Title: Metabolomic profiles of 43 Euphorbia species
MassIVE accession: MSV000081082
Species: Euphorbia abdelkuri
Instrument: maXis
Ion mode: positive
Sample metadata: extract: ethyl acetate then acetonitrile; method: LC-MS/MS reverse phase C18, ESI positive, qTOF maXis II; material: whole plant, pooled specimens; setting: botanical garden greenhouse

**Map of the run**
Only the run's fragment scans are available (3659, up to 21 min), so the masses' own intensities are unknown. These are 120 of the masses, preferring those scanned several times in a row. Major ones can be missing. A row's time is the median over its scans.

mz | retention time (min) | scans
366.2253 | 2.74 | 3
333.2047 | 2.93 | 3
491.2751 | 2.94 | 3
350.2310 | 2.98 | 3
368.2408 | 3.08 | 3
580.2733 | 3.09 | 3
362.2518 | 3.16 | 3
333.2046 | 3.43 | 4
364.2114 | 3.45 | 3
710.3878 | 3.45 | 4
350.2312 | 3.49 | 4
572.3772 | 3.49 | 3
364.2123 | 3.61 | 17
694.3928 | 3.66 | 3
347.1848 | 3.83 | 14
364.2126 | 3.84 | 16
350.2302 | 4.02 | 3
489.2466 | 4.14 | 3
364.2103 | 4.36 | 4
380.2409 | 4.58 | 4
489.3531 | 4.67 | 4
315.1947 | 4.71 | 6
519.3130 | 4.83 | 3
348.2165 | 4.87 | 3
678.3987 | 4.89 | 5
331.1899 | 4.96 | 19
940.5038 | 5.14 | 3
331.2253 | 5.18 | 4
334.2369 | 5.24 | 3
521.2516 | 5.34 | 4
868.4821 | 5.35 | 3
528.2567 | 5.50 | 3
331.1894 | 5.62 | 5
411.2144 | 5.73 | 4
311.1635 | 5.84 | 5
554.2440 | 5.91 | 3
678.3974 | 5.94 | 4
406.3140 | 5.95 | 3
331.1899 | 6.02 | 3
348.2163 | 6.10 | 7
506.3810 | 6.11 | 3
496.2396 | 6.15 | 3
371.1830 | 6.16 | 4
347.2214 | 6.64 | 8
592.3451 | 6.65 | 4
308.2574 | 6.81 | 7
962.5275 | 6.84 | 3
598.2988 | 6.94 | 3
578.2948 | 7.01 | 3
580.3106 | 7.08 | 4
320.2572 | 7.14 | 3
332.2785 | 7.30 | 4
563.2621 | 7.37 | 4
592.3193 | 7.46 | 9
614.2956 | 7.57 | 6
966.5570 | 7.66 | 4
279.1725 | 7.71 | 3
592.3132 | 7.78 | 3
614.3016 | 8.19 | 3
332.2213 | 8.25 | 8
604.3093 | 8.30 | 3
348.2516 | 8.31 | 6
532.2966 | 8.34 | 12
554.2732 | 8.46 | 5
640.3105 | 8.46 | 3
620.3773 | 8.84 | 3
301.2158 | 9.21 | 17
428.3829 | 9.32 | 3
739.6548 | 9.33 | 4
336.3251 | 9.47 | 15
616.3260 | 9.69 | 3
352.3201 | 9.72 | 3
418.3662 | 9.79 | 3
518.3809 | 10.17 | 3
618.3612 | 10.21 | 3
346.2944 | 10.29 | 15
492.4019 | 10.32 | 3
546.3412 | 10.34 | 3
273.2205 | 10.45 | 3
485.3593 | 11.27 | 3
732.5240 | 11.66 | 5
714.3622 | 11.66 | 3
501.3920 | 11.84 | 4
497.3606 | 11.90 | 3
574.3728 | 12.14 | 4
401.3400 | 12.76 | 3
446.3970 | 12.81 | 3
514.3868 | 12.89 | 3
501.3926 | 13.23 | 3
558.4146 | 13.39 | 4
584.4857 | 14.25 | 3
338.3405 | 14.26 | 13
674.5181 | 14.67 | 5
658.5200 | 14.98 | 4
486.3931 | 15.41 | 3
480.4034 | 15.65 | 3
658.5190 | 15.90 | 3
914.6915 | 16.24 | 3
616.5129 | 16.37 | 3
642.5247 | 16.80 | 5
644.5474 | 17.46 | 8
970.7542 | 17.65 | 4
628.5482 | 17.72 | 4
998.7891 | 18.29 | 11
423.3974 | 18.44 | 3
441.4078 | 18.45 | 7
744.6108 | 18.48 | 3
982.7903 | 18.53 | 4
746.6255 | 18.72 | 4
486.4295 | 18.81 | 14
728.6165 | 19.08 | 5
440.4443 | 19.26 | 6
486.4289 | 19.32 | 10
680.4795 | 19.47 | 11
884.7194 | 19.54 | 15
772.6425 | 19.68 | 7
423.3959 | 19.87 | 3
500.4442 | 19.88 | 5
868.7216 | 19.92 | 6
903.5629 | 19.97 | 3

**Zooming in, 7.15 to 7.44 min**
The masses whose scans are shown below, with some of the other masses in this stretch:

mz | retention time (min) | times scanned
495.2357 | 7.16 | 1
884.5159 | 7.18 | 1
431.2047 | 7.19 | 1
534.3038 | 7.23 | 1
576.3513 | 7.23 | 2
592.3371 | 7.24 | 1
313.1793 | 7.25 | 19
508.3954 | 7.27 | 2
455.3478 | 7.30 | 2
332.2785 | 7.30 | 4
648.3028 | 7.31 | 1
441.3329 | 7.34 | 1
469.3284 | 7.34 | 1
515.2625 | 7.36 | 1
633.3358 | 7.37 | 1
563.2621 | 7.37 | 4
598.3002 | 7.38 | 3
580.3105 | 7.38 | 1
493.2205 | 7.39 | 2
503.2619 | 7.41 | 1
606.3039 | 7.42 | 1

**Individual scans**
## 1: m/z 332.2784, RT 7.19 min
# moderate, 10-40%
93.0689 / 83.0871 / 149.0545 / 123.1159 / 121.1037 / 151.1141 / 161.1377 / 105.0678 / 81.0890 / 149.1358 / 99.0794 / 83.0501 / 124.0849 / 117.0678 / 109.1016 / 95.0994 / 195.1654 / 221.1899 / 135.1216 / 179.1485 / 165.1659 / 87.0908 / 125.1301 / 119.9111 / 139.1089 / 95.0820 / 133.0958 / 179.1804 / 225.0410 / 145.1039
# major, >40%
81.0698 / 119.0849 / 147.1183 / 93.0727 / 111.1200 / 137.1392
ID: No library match. No formula scored well. Small ions: 123.1159 C9H15+, 119.0849 C9H11+, 93.0689 C7H9+, 87.0908 C4H11N2+, 81.0698 C6H9+.

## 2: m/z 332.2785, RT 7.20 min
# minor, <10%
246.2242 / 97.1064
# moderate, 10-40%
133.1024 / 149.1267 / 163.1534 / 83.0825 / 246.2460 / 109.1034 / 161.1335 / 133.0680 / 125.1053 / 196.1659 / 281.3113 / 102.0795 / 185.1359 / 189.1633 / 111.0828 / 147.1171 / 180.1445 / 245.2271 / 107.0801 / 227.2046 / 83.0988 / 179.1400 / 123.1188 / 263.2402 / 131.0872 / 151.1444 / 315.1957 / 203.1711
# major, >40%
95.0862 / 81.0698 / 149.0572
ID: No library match. No formula scored well. Small ions: 107.0801 C3H11N2O2+, 81.0698 C6H9+.

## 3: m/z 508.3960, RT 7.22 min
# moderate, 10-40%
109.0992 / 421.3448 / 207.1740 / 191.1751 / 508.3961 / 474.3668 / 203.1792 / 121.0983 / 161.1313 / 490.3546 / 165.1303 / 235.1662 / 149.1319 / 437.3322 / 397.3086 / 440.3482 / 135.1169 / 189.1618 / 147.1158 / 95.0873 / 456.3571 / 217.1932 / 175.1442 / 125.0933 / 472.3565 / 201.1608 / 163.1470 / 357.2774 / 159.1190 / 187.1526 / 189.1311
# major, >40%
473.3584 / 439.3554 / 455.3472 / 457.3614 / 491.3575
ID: C30H54NO5+; most likely C30H50O5 as [M+NH4]+. No structure assigned.

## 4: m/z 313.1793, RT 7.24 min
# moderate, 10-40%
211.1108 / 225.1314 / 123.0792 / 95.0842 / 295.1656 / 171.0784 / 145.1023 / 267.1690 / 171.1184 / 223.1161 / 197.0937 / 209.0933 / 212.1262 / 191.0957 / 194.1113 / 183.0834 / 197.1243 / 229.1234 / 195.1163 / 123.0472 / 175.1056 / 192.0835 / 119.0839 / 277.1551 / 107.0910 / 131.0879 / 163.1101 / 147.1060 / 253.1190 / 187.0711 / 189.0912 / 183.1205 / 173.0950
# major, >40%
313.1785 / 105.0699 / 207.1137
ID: Ion formula probably C20H25O3+. This scan alone may not settle the call.

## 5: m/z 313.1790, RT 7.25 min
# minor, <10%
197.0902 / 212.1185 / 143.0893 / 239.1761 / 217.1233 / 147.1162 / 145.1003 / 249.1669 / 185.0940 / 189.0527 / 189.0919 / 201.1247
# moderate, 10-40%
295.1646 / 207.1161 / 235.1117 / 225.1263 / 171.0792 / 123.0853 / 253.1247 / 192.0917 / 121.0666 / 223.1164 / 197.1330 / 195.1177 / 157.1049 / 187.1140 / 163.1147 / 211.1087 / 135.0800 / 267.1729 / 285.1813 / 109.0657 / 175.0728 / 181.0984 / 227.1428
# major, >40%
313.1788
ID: Ion formula probably C20H25O3+. Possibly formed in the source.

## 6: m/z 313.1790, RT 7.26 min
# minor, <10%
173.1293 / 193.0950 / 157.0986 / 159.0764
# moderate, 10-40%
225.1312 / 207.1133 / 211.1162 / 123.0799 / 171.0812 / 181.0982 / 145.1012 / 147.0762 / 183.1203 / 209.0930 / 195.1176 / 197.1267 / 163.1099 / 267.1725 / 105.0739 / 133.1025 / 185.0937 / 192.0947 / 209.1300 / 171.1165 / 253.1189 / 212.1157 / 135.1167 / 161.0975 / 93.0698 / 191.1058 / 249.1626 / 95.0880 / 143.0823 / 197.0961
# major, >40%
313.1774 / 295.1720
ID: Ion formula probably C20H25O3+. This scan alone may not settle the call.

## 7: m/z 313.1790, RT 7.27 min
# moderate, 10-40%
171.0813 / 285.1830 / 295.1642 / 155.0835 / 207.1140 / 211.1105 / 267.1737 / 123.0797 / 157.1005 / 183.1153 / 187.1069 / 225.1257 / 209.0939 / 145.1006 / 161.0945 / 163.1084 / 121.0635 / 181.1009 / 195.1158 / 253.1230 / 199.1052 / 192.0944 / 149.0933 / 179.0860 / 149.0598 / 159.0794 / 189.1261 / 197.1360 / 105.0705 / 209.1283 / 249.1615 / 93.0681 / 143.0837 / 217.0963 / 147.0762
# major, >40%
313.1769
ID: Ion formula probably C20H25O3+. Possibly formed in the source. Confidence 0.84.
Peak formulas, by exact mass: 313.1769 = precursor | 285.1830 = C19H25O2+ loss of CO | 267.1737 = C19H23O+ loss of CH2O2 | 249.1615 = C19H21+ loss of CH2O2 + H2O | 225.1257 = C16H17O+ loss of C4H8O2 | 211.1105 = C15H15O+ | 209.0939 = C15H13O+ | 195.1158 = C15H15+ | 189.1261 = C13H17O+ | 183.1153 = C14H15+ | 181.1009 = C14H13+ | 161.0945 = C11H13O+ | 159.0794 = C11H11O+ | 157.1005 = C12H13+ | 155.0835 = C12H11+ | 145.1006 = C11H13+ | 143.0837 = C11H11+ | 123.0797 = C8H11O+ | 121.0635 = C8H9O+

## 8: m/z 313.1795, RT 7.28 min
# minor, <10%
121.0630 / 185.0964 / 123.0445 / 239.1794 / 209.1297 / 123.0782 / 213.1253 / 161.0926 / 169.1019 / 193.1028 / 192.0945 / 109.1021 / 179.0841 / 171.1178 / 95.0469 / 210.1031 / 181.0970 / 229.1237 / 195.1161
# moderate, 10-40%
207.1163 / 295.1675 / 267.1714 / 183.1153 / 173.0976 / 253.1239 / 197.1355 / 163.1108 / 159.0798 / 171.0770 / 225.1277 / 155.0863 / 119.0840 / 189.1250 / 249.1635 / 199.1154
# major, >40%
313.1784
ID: Ion formula probably C20H25O3+. This scan alone may not settle the call.

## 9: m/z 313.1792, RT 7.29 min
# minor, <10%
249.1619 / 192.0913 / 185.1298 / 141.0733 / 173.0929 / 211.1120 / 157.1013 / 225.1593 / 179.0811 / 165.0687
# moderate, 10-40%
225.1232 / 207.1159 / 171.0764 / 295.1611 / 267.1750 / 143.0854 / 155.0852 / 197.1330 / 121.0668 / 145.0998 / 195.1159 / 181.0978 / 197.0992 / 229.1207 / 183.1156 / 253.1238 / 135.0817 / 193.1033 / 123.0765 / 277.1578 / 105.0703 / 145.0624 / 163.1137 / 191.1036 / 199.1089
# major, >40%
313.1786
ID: Ion formula probably C20H25O3+. This scan alone may not settle the call.

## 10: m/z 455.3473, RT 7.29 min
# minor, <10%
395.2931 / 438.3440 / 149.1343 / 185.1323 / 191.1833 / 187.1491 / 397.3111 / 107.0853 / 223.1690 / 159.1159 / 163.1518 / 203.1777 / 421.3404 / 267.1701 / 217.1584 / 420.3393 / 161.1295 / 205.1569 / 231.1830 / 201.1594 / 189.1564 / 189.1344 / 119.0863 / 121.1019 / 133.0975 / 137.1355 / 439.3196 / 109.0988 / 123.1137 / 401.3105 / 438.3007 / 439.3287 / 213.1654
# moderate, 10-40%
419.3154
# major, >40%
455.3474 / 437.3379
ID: Ion formula probably C30H47O3+. Possibly formed in the source. Confidence 0.63.
Peak formulas, by exact mass: 455.3474 = precursor | 439.3196 = C29H43O3+ loss of CH4 | 437.3379 = C30H45O2+ loss of H2O | 395.2931 = C27H39O2+ loss of C3H8O | 205.1569 = C14H21O+ | 203.1777 = C15H23+ | 159.1159 = C12H15+ | 107.0853 = C8H11+

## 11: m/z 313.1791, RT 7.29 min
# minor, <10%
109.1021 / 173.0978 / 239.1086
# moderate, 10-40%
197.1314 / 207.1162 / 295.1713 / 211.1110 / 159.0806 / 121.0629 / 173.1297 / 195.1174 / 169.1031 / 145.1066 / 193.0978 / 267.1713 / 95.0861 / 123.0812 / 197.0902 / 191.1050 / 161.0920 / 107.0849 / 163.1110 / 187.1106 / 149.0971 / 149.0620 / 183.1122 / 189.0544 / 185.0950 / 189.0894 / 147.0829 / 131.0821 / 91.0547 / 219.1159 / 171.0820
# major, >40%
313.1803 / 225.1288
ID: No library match. No formula scored well. Small ions: 163.1110 C11H15O+, 107.0849 C8H11+.

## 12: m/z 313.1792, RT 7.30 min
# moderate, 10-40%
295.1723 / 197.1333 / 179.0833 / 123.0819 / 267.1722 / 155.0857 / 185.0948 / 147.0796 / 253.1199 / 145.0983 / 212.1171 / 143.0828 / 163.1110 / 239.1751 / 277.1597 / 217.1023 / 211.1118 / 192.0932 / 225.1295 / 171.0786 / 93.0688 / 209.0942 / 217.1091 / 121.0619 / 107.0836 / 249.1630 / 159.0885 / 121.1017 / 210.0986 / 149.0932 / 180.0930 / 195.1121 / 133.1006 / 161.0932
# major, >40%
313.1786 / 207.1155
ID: Ion formula probably C20H25O3+. This scan alone may not settle the call.

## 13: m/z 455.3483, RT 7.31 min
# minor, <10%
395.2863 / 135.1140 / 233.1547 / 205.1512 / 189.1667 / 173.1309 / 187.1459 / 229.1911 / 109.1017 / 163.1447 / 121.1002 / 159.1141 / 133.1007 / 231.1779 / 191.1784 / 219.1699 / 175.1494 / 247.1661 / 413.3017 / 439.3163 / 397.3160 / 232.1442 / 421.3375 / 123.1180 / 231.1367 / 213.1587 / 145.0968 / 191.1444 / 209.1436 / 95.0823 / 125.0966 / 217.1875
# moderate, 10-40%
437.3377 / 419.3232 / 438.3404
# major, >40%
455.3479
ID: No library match. No formula scored well. Neutral losses: H2O to 437.3377, C3H6 to 413.3017. Small ions: 173.1309 C13H17+, 133.1007 C10H13+.

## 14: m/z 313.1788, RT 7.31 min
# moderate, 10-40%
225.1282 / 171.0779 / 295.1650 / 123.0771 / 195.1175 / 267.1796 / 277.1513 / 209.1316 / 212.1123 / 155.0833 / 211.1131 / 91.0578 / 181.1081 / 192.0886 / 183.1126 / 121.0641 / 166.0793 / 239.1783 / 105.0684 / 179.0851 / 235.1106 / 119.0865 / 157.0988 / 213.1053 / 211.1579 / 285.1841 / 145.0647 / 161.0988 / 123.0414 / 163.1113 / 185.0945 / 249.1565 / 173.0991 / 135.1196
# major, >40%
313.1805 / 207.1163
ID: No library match. No formula scored well. Neutral losses: CO to 285.1841, C2H2O3 to 239.1783. Small ions: 163.1113 C11H15O+, 121.0641 C8H9O+.

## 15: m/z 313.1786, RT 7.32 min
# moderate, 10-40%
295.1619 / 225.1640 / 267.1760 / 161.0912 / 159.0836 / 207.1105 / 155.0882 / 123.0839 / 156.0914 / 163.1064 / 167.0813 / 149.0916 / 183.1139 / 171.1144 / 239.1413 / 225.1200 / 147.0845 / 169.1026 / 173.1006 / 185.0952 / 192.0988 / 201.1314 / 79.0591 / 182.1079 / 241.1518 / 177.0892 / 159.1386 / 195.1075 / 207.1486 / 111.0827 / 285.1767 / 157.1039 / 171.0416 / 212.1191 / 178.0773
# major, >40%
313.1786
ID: Ion formula probably C20H25O3+. This scan alone may not settle the call. Some main peaks are unassigned, so the spectrum may be mixed.

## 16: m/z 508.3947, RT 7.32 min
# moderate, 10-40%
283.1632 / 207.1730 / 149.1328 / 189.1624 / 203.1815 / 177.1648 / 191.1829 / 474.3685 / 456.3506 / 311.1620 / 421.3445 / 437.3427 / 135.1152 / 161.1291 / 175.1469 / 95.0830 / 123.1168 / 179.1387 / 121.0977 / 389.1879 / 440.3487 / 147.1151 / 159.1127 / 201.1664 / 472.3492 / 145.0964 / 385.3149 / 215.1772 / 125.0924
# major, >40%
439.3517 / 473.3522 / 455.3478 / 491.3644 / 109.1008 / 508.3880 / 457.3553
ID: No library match. No formula scored well. Small ions: 145.0964 C6H13N2O2+, 135.1152 C10H15+, 123.1168 C9H15+, 109.1008 C8H13+.

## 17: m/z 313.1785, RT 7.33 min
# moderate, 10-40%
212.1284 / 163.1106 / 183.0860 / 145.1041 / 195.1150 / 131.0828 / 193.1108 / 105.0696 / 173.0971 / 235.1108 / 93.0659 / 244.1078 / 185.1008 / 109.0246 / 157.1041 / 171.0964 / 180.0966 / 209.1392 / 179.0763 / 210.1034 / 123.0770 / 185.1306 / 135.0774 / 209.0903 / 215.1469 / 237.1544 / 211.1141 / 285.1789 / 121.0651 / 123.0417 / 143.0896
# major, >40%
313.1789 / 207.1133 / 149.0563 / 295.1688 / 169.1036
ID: Ion formula C20H25O3+; adduct and structure open. Possibly formed in the source. Some main peaks are unassigned, so the spectrum may be mixed.

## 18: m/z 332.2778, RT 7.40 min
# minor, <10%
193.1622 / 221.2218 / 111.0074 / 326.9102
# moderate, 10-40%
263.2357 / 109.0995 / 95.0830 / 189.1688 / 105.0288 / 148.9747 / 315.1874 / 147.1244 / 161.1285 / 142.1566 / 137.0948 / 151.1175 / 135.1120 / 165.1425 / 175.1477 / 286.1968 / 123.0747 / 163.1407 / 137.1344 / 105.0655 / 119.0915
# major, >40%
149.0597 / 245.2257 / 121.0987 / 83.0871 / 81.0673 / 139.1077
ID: Ion formula probably C18H38NO4+. Some main peaks are unassigned, so the spectrum may be mixed.

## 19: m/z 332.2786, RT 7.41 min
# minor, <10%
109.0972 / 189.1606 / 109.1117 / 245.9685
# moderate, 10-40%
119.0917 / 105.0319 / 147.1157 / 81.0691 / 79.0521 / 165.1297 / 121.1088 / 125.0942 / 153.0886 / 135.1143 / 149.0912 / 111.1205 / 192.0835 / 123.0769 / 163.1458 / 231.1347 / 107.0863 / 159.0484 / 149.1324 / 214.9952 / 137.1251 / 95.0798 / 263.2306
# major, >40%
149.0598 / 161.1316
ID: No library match. No formula scored well. Small ions: 81.0691 C6H9+.

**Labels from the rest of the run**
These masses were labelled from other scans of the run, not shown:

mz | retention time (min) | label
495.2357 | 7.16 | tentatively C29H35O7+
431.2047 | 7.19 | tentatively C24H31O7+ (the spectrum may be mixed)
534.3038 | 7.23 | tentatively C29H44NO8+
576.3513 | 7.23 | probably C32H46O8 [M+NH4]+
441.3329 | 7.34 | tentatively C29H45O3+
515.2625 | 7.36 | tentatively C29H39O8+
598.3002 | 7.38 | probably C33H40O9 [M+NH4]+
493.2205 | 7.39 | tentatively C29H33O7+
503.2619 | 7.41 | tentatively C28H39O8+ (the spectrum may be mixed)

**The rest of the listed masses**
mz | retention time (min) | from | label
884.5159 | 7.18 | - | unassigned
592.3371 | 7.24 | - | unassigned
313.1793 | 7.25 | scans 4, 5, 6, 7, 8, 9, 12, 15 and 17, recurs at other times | tentatively C20H25O3+ (perhaps background, or a peak's tail)
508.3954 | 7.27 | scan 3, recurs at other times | probably C30H50O5 [M+NH4]+ (perhaps background, or a peak's tail)
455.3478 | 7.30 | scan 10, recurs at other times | tentatively C30H47O3+ (perhaps background, or a peak's tail)
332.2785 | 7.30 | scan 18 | tentatively C18H38NO4+ (the spectrum may be mixed)
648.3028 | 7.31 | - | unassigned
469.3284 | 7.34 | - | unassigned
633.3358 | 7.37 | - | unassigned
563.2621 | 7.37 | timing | probably [M+H-H2O]+ of the molecule that gives 598.3002 (C33H40O9)
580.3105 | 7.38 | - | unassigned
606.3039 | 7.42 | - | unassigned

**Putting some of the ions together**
- At 7.38 min, 2 masses probably come from one molecule, C33H40O9: 598.3002 [M+NH4]+ and 563.2621 [M+H-H2O]+.